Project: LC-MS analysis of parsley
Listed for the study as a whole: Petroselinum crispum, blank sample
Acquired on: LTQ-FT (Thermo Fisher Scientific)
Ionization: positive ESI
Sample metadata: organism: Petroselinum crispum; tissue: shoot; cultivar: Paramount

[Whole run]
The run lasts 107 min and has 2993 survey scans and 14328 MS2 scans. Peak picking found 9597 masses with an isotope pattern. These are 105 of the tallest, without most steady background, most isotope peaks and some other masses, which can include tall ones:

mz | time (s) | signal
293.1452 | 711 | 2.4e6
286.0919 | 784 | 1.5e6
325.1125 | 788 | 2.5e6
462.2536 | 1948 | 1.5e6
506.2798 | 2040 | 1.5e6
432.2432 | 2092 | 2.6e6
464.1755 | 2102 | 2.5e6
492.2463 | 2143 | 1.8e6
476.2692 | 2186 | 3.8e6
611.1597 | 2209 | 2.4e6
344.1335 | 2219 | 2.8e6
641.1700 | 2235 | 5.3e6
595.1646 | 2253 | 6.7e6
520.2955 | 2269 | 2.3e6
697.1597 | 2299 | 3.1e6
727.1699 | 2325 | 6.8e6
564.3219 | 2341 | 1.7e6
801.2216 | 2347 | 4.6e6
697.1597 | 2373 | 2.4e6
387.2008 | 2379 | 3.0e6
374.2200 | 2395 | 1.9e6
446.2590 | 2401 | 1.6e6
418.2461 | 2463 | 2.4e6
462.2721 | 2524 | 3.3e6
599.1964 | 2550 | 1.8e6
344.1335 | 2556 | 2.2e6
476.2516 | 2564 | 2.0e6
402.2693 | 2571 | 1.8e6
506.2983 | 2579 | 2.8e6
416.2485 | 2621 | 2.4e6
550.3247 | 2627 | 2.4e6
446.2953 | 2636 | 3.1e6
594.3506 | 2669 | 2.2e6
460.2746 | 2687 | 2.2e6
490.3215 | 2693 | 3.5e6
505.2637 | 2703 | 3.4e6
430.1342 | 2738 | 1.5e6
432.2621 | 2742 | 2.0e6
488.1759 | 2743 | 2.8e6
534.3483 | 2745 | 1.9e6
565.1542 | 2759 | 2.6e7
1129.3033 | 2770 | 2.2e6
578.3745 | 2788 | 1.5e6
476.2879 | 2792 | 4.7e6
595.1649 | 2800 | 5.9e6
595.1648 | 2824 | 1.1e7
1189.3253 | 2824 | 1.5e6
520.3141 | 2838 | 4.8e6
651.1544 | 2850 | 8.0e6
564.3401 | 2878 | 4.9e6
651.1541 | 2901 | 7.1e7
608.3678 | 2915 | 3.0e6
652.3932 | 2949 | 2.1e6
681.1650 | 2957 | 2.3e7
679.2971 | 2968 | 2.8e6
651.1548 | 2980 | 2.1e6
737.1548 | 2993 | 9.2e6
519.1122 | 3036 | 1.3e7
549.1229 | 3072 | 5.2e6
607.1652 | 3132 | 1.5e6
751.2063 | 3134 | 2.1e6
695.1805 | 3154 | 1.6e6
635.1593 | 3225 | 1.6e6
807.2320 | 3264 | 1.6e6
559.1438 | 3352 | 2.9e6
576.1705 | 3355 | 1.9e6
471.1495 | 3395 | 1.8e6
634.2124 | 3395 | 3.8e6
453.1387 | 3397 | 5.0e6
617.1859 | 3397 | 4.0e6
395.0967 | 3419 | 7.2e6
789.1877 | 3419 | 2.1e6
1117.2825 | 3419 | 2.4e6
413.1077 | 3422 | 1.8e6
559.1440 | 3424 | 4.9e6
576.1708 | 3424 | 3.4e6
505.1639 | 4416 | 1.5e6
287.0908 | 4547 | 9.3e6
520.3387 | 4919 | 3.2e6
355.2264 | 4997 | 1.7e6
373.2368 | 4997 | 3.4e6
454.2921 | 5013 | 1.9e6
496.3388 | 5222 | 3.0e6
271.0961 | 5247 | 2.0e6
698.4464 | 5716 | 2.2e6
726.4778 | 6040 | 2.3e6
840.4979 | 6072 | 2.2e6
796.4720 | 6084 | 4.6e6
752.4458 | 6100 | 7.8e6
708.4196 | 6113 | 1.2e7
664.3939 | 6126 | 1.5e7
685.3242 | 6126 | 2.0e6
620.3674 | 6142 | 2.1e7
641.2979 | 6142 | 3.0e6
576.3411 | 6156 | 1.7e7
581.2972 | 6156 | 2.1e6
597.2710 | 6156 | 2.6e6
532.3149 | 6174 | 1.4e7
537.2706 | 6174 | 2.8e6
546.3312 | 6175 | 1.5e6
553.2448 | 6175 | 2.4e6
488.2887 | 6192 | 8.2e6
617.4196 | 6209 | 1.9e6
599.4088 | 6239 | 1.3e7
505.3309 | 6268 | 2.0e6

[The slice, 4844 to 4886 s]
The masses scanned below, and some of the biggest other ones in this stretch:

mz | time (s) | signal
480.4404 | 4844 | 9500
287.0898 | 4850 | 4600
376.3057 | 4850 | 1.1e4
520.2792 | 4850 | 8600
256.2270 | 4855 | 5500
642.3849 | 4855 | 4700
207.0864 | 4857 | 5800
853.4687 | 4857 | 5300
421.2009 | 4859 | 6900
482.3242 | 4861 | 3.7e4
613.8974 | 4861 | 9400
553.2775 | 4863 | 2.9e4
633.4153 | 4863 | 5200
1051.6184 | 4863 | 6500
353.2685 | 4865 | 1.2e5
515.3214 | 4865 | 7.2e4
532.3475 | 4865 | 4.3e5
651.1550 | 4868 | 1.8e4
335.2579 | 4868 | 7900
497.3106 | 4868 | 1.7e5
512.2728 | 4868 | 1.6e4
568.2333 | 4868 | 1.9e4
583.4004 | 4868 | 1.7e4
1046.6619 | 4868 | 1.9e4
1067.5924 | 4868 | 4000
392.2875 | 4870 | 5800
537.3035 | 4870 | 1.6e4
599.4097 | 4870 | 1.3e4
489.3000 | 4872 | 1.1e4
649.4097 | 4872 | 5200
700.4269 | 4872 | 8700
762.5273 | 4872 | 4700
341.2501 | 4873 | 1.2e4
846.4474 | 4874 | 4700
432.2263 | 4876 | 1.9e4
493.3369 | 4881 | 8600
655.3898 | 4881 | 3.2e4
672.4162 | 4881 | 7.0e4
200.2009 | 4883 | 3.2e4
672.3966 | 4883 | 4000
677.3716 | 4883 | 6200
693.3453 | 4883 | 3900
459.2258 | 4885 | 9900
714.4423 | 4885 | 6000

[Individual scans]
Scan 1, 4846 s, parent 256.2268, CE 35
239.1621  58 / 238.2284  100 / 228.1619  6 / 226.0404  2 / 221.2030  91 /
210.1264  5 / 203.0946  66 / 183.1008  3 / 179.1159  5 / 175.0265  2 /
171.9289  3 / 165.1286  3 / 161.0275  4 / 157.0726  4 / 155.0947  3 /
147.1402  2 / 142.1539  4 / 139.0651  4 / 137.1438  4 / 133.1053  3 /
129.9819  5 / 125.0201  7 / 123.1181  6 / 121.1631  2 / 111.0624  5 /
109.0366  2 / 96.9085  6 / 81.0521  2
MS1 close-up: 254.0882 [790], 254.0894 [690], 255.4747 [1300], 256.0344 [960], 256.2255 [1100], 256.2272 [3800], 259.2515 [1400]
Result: Tentative composition C15H30NO2+. Some main peaks are unassigned, so the spectrum may be mixed.

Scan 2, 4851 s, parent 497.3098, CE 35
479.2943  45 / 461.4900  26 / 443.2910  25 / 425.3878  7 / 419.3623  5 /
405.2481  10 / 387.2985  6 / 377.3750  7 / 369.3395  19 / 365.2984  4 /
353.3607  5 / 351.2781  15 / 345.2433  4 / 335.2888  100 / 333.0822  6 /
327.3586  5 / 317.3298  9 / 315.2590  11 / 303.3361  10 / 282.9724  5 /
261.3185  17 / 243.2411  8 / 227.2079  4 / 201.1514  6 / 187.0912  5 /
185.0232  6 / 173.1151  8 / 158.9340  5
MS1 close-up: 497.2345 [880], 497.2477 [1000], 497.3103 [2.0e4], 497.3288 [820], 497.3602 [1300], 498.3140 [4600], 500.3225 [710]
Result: Tentative composition C27H45O8+. A better scan would help confirm this. Some main peaks are unassigned, so the spectrum may be mixed.

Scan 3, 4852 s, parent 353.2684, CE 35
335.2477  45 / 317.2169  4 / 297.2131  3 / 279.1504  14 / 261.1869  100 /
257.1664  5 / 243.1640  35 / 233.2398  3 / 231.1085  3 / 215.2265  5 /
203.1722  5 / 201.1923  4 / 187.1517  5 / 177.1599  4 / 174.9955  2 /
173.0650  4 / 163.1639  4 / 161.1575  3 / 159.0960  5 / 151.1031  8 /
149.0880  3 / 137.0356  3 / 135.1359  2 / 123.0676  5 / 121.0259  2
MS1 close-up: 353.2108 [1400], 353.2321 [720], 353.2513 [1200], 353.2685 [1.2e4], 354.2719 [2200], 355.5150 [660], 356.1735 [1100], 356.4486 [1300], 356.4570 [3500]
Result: Composition C21H37O4+; not identified further. A better scan would help confirm this. Some main peaks are unassigned, so the spectrum may be mixed.

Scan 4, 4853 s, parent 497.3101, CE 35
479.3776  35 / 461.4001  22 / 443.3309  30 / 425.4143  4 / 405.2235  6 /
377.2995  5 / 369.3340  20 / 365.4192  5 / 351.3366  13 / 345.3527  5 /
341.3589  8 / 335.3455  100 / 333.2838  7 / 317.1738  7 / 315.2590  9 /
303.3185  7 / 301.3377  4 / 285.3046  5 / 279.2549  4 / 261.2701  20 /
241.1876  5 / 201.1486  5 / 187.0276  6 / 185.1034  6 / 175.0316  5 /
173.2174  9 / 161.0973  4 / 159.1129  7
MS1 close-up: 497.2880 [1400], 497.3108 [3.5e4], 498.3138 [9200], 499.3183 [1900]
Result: Tentative composition C27H45O8+. A better scan would help confirm this. Some main peaks are unassigned, so the spectrum may be mixed.

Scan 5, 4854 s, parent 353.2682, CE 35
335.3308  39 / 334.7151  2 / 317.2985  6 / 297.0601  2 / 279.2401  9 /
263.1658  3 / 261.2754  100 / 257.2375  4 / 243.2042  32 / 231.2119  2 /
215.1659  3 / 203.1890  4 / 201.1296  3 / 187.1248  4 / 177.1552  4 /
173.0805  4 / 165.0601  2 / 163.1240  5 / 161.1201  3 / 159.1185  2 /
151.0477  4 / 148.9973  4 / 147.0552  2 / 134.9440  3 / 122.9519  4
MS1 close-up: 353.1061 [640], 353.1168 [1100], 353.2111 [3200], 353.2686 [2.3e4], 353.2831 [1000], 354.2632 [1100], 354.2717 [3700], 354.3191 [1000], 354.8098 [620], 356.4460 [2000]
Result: Composition C21H37O4+; not identified further. A better scan would help confirm this. Some main peaks are unassigned, so the spectrum may be mixed.

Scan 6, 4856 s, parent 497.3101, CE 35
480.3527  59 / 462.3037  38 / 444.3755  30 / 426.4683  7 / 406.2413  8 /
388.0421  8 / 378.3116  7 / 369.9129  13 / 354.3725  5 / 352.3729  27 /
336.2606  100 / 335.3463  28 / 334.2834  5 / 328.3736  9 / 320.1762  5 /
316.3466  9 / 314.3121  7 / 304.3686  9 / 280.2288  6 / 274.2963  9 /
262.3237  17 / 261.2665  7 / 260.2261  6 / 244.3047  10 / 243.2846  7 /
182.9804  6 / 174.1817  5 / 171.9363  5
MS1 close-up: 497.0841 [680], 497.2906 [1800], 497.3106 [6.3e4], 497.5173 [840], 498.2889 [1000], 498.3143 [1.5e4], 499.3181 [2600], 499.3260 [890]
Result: Tentative composition C27H45O8+. A better scan would help confirm this. Some main peaks are unassigned, so the spectrum may be mixed.

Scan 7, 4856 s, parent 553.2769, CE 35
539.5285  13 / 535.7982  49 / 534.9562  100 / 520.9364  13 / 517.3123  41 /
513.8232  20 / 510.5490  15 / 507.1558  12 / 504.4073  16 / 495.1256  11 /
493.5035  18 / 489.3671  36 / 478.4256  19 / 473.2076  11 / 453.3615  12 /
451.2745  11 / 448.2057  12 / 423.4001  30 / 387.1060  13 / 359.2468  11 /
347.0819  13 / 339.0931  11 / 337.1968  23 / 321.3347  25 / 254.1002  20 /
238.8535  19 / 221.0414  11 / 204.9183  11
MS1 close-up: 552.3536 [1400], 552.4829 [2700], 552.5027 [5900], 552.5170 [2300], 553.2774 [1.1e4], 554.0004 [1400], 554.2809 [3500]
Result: Tentative composition C30H42NaO8+. Some main peaks are unassigned, so the spectrum may be mixed. The spectrum may be mixed.

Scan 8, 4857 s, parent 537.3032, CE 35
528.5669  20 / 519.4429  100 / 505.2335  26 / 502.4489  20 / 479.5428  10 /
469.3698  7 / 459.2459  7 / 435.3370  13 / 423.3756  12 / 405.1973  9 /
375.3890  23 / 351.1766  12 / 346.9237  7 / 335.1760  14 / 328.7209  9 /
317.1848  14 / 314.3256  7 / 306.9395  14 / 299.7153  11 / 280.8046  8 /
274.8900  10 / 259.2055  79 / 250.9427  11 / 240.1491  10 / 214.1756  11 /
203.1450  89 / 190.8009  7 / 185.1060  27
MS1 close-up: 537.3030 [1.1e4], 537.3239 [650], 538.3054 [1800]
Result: Tentative composition C27H46NaO9+. This ion alone may not settle the call. Some main peaks are unassigned, so the spectrum may be mixed.

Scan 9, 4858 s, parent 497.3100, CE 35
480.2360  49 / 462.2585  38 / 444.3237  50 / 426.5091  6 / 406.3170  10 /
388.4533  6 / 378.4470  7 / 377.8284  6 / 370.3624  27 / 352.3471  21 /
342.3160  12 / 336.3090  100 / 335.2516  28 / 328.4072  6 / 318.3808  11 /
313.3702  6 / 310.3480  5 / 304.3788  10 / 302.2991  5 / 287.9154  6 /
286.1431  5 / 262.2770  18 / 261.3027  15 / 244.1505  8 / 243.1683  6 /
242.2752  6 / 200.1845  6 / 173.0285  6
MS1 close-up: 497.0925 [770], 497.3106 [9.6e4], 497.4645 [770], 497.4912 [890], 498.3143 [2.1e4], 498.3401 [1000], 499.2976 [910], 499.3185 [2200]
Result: Tentative composition C27H45O8+. A better scan would help confirm this. Some main peaks are unassigned, so the spectrum may be mixed.

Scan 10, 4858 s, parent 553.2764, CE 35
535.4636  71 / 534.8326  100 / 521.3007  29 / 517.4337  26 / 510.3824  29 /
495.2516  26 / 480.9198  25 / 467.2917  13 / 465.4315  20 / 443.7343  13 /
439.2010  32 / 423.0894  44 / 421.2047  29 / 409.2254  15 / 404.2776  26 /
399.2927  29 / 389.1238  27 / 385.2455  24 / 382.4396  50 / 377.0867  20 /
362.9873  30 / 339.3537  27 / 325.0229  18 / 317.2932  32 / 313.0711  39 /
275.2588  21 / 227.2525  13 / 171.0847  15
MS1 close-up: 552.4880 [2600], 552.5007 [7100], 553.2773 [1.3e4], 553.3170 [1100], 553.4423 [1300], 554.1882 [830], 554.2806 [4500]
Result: Tentative composition C27H46KO9+. This ion alone may not settle the call. Some main peaks are unassigned, so the spectrum may be mixed.

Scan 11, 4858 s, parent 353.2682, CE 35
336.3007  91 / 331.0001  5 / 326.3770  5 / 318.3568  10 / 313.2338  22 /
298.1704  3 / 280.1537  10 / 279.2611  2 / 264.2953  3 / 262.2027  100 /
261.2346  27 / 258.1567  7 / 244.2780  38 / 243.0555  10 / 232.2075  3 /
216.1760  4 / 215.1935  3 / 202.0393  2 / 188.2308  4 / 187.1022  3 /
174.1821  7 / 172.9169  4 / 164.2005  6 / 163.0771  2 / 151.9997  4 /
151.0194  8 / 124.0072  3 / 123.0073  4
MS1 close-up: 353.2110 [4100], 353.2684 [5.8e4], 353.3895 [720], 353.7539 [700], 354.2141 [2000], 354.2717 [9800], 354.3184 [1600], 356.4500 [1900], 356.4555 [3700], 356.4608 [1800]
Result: Composition C21H37O4+; not identified further. A better scan would help confirm this. Some main peaks are unassigned, so the spectrum may be mixed.

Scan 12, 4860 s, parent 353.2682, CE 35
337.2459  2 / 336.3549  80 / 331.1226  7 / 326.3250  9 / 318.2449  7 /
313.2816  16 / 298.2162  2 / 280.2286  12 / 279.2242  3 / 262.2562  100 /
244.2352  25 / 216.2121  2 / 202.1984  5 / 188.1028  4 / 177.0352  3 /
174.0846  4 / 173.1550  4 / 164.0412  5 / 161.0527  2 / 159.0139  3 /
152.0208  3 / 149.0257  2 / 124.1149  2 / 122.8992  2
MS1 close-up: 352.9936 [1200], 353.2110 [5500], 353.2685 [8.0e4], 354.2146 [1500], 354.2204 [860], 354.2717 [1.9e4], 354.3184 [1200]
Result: Composition C21H37O4+; not identified further. A better scan would help confirm this. Some main peaks are unassigned, so the spectrum may be mixed.

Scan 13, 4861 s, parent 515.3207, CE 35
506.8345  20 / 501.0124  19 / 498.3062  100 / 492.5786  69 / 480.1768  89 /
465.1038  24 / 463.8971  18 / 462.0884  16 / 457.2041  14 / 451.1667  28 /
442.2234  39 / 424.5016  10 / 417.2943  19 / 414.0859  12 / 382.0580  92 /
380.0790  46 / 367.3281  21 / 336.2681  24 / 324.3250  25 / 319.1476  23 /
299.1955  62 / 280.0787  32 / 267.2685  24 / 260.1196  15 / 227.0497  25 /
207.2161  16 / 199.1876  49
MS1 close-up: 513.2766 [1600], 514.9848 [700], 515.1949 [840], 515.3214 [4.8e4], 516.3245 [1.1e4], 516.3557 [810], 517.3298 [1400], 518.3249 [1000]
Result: Elutes with scan 8, and the two masses fit one molecule, C27H46O9, as [M+Na]+ there and [M+H]+ here. That would make the ion C27H47O9+.

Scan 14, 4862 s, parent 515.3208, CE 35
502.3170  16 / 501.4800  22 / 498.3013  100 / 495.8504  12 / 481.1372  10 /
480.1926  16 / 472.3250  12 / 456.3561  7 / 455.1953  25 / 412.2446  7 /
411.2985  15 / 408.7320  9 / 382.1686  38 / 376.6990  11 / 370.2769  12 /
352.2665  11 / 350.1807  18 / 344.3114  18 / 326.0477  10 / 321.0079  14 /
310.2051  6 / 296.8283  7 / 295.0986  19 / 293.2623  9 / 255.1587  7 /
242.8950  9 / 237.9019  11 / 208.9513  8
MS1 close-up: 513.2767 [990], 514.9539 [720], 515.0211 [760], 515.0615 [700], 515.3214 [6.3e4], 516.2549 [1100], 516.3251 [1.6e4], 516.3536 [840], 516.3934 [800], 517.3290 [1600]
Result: Comes out with scan 8, and together they fit one molecule, C27H46O9, as [M+Na]+ there and [M+H]+ here. So this ion is probably C27H47O9+.

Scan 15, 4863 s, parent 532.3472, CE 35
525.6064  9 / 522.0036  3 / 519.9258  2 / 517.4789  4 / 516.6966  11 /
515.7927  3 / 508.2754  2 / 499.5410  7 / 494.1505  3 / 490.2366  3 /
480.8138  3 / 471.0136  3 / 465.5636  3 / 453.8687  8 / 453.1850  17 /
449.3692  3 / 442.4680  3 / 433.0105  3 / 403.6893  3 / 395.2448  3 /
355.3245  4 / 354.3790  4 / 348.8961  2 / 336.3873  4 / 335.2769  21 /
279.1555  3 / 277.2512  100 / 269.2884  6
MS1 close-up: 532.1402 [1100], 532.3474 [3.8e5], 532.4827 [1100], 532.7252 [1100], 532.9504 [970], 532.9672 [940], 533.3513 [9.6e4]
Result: Appears at about the same time as scan 8, and the two masses fit one molecule, C27H46O9, as [M+Na]+ there and [M+NH4]+ here. The ion is then C27H50NO9+.

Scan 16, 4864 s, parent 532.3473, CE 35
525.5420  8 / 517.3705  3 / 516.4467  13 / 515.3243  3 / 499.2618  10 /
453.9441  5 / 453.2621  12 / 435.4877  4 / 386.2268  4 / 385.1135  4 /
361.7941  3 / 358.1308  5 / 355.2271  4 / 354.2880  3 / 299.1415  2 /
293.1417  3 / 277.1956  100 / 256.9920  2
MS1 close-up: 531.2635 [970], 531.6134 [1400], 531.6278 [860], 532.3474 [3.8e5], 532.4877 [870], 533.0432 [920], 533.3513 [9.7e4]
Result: Comes out with scan 8, and together they fit one molecule, C27H46O9, as [M+Na]+ there and [M+NH4]+ here. So this ion is probably C27H50NO9+.
Assigned peaks:
- m/z 277.1956 C21H25+

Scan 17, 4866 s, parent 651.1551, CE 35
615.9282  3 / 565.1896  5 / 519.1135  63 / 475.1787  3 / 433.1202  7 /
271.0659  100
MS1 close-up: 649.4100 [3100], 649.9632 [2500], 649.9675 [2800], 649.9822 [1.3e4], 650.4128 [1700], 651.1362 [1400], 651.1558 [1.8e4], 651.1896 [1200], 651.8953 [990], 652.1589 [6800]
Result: C29H31O17+; most likely C29H30O17 as [M+H]+. No structure assigned. Estimated probability 0.73.
Assigned peaks:
- m/z 519.1135 C24H23O13+
- m/z 271.0659 C8H15O10+

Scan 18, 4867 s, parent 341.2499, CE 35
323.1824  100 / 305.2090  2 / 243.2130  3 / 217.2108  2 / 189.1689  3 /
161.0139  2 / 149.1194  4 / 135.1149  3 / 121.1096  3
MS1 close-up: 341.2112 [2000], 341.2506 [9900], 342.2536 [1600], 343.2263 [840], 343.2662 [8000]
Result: Tentative composition C20H37O2S+. A better scan would help confirm this. Some main peaks are unassigned, so the spectrum may be mixed.

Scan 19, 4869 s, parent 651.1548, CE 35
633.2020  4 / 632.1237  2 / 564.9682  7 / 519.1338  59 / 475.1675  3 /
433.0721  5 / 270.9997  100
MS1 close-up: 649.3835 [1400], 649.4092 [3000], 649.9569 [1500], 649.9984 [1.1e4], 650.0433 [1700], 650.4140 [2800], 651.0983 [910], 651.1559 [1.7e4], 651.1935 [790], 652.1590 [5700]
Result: Composition C29H31O17+; not identified further. A better scan would help confirm this. Some main peaks are unassigned, so the spectrum may be mixed.

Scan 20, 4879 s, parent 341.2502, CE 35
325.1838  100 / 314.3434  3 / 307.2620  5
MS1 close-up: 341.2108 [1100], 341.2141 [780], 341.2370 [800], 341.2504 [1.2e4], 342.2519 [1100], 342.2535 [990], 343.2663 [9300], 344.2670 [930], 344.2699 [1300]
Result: Tentative composition C20H37O2S+. A better scan would help confirm this. Some main peaks are unassigned, so the spectrum may be mixed.

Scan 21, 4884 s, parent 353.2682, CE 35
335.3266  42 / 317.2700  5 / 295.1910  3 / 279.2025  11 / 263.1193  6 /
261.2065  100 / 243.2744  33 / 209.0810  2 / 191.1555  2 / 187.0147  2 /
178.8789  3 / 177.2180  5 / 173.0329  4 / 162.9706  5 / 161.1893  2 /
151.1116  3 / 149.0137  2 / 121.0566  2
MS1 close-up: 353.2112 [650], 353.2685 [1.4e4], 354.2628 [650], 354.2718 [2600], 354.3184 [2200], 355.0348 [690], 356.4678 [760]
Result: C21H37O4+; most likely C21H36O4 as [M+H]+. No structure assigned. A better scan would help confirm this. Estimated probability 0.86.
Assigned peaks:
- m/z 261.2065 C14H29O4+ loss of C7H8

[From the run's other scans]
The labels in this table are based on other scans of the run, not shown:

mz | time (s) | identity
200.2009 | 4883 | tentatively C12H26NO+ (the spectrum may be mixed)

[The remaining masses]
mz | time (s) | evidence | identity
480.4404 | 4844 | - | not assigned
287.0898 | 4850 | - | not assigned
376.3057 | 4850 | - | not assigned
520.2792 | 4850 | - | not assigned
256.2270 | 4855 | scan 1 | tentatively C15H30NO2+ (the spectrum may be mixed)
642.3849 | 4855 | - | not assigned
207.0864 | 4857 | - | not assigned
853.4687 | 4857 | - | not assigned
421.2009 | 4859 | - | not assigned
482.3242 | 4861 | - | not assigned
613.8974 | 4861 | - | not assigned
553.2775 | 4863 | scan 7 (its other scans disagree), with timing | tentatively C30H42NaO8+ (the spectrum may be mixed), though it may just be [M+K]+ of the molecule that gives 532.3475 (tentatively C27H46O9)
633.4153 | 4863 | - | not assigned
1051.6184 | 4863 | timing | probably [2M+Na]+ of the molecule that gives 532.3475 (tentatively C27H46O9)
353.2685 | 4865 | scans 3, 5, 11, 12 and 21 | probably C21H36O4 [M+H]+
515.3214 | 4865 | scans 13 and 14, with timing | probably [M+H]+ of the molecule that gives 532.3475 (tentatively C27H46O9)
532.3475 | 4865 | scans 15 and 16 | tentatively C27H50NO9+, which with 515.3214, 537.3035, 1051.6184, 1046.6619 and 1067.5924 fits [M+NH4]+ of C27H46O9
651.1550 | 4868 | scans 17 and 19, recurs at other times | probably C29H30O17 [M+H]+ (perhaps background, or a peak's tail)
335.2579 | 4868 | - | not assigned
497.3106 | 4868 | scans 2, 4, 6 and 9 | tentatively C27H45O8+ (the spectrum may be mixed)
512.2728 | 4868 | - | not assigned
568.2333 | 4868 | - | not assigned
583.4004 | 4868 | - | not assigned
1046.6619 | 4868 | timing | probably [2M+NH4]+ of the molecule that gives 532.3475 (tentatively C27H46O9)
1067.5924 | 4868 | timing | probably [2M+K]+ of the molecule that gives 532.3475 (tentatively C27H46O9)
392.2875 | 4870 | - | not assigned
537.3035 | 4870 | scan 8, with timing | probably [M+Na]+ of the molecule that gives 532.3475 (tentatively C27H46O9)
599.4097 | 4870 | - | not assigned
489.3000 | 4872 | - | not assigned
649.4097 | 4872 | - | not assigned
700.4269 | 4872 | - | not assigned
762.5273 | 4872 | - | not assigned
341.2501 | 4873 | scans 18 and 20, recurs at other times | tentatively C20H37O2S+ (the spectrum may be mixed) (perhaps background, or a peak's tail)
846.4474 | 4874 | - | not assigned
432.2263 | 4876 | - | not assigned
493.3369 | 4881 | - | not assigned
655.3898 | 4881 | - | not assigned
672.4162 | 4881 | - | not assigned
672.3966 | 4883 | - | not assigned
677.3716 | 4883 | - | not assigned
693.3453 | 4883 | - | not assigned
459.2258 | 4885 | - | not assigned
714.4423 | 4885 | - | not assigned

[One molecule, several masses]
- At 4865 s, 6 masses probably come from one molecule, C27H46O9: 532.3475 [M+NH4]+, 515.3214 [M+H]+, 537.3035 [M+Na]+, 1051.6184 [2M+Na]+, 1046.6619 [2M+NH4]+ and 1067.5924 [2M+K]+.